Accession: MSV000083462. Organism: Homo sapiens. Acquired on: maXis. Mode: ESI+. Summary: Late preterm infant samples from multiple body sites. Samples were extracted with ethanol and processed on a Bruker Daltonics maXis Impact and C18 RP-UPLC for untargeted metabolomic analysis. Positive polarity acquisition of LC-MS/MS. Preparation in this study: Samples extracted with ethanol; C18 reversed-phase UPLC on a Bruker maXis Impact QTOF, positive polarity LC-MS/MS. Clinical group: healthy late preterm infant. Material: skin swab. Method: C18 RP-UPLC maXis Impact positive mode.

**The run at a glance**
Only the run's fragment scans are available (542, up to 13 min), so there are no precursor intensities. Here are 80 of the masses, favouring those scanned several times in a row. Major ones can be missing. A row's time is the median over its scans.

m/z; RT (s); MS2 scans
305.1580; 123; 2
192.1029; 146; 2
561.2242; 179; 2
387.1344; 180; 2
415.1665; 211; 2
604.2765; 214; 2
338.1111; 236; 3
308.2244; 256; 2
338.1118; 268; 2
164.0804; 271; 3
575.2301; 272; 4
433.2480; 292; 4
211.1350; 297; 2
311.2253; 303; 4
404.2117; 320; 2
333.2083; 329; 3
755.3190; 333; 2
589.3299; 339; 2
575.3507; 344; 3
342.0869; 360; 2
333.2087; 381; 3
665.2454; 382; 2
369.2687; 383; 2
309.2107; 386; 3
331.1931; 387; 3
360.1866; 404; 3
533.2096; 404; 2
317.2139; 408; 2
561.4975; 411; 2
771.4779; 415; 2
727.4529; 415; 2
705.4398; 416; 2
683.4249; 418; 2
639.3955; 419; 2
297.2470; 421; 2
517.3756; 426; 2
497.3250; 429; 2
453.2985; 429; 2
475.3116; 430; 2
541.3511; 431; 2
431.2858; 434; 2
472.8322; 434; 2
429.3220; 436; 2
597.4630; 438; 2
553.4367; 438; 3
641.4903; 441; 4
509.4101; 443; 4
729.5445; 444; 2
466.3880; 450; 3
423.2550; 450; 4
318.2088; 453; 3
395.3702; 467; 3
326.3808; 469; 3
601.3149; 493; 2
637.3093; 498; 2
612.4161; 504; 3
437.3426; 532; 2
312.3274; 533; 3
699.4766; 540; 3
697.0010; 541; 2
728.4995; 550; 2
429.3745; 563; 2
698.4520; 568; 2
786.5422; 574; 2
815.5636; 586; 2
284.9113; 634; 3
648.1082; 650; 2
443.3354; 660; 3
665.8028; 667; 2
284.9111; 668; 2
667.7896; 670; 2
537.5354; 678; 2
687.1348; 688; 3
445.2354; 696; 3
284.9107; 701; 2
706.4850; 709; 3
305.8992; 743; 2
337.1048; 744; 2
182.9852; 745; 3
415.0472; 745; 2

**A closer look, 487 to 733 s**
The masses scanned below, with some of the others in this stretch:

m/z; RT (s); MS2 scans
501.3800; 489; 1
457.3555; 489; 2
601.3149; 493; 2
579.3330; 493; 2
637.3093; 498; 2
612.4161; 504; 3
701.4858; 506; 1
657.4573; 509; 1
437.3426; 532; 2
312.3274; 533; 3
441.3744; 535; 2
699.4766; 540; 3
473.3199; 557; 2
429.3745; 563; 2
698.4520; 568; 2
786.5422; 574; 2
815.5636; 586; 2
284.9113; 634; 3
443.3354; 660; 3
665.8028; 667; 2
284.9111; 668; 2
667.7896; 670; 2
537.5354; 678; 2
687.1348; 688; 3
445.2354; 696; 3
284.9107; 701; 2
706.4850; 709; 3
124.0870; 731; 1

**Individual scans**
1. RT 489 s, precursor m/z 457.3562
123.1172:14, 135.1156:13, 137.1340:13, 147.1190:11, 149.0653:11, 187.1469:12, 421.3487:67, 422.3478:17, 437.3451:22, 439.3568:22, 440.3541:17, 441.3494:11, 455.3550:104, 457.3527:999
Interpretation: Best ion formula, uncertain: C30H47O3+. The selected precursor is its M+2 isotope peak. (p = 0.68)

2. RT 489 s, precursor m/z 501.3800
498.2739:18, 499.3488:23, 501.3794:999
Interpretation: Best ion formula, uncertain: C26H54NaO7+. This ion alone may not settle the call.

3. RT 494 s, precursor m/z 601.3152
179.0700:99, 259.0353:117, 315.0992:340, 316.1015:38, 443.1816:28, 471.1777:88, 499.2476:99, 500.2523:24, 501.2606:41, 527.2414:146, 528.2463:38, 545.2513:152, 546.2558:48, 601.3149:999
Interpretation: C28H51NaO10P+; most likely C28H51O10P as [M+Na]+. No structure assigned. This scan alone may not settle the call. (p = 0.78).
Peak assignments:
  601.3149 precursor
  545.2513 C24H43NaO10P+ (loss of C4H8)
  527.2414 C24H41NaO9P+ (loss of C4H10O)
  471.1777 C20H33NaO9P+
  443.1816 C19H33NaO8P+

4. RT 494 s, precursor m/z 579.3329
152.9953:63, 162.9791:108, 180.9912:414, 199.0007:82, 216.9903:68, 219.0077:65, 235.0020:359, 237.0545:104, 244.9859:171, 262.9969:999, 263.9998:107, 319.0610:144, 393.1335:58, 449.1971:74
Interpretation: Appears at about the same time as scan 3, and together they fit one molecule, C28H51O10P, as [M+Na]+ there and [M+H]+ here. So this ion is probably C28H52O10P+.

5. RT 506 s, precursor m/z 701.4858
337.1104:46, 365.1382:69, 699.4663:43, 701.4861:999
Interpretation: Best ion formula, uncertain: C36H70NaO11+. This scan alone may not settle the call.

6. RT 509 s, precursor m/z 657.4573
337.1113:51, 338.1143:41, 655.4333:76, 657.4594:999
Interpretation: The ion is C34H66NaO10+. This scan alone may not settle the call.

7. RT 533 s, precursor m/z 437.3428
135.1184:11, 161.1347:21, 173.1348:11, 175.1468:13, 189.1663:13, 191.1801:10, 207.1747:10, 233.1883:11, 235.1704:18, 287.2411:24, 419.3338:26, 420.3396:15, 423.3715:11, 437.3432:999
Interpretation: Best ion formula, uncertain: C30H45O2+. (p = 0.88).
Peak assignments:
  437.3432 precursor
  419.3338 C30H43O+ (loss of H2O)
  235.1704 C15H23O2+
  233.1883 C16H25O+
  207.1747 C14H23O+
  191.1801 C14H23+
  189.1663 C14H21+
  175.1468 C13H19+
  173.1348 C13H17+
  161.1347 C12H17+
  135.1184 C10H15+

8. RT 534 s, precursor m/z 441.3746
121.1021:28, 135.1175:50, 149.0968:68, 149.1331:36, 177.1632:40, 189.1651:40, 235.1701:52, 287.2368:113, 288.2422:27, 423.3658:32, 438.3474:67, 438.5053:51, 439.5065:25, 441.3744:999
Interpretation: C30H49O2+; most likely C30H48O2 as [M+H]+. No structure assigned. This scan alone may not settle the call. (p = 0.71).
Possible structures for C30H48O2 [M+H]+ (probability):
  0.12 11-oxo-alpha-amyrin, CC1CCC2(C)CCC3(C)C(=CC(=O)C4C5(C)CCC(O)C(C)(C)C5CCC43C)C2C1C
  0.10 11-oxo-beta-amyrin, CC1(C)CCC2(C)CCC3(C)C(=CC(=O)C4C5(C)CCC(O)C(C)(C)C5CCC43C)C2C1
  0.78 something else
Peak assignments:
  441.3744 precursor
  423.3658 C30H47O+ (loss of H2O)
  287.2368 C20H31O+
  235.1701 C15H23O2+
  189.1651 C14H21+
  177.1632 C13H21+
  149.1331 C11H17+
  149.0968 C10H13O+
  135.1175 C10H15+
  121.1021 C9H13+

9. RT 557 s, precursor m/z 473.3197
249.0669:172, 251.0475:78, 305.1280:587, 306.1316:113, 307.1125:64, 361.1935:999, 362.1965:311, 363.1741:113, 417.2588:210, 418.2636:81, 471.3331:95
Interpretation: C29H46O3P+; most likely C29H45O3P as [M+H]+. No structure assigned. (p = 0.93). Likely class: Benzene and substituted derivatives.
Possible structures for C29H45O3P [M+H]+ (probability):
  0.25 CC(C)(C)c1ccc(OP(C)(=O)Oc2ccc(C(C)(C)C)cc2C(C)(C)C)c(C(C)(C)C)c1
  0.14 bis(2,4-ditert-butylphenyl) methyl phosphite, COP(Oc1ccc(C(C)(C)C)cc1C(C)(C)C)Oc1ccc(C(C)(C)C)cc1C(C)(C)C
  0.11 Cc1cc(C(C)(C)C)c(OP(O)Oc2ccc(C(C)(C)C)cc2C(C)(C)C)c(C(C)(C)C)c1
  0.50 something else
Peak assignments:
  417.2588 C25H38O3P+ (loss of C4H8)
  361.1935 C21H30O3P+
  305.1280 C17H22O3P+
  249.0669 C13H14O3P+

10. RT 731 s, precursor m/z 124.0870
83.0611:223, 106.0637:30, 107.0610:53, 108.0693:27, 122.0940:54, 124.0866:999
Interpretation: The ion is C6H10N3+. (p = 1.00).
Peak assignments:
  124.0866 precursor
  107.0610 C6H7N2+ (loss of NH3)
  83.0611 C4H7N2+ (loss of C2H3N)

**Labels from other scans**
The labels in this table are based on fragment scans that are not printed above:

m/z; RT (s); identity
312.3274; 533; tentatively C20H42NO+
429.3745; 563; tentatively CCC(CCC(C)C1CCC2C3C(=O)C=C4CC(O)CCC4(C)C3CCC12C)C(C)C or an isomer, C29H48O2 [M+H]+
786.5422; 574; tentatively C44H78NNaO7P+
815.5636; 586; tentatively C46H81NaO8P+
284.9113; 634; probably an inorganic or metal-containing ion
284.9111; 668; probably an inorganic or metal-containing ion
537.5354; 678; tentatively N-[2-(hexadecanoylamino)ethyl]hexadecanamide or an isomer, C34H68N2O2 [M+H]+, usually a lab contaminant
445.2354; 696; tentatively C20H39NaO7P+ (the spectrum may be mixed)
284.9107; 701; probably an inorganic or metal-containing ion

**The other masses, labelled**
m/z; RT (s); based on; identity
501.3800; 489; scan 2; tentatively C26H54NaO7+
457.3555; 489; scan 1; perhaps an isotope peak of C30H47O3+
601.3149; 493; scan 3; probably C28H51O10P [M+Na]+
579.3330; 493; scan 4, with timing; probably [M+H]+ of the molecule that gives 601.3149 (C28H51O10P)
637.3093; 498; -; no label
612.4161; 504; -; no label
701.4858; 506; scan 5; tentatively C36H70NaO11+
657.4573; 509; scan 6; probably C34H66NaO10+
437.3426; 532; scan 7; tentatively C30H45O2+
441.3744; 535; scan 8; probably C30H48O2 [M+H]+
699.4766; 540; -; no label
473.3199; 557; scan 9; probably C29H45O3P [M+H]+
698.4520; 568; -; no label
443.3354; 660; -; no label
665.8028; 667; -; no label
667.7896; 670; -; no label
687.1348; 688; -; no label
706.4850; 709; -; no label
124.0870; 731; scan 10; C6H10N3+

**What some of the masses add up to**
- At 493 s, 2 masses probably come from one molecule, C28H51O10P: 601.3149 [M+Na]+ and 579.3330 [M+H]+.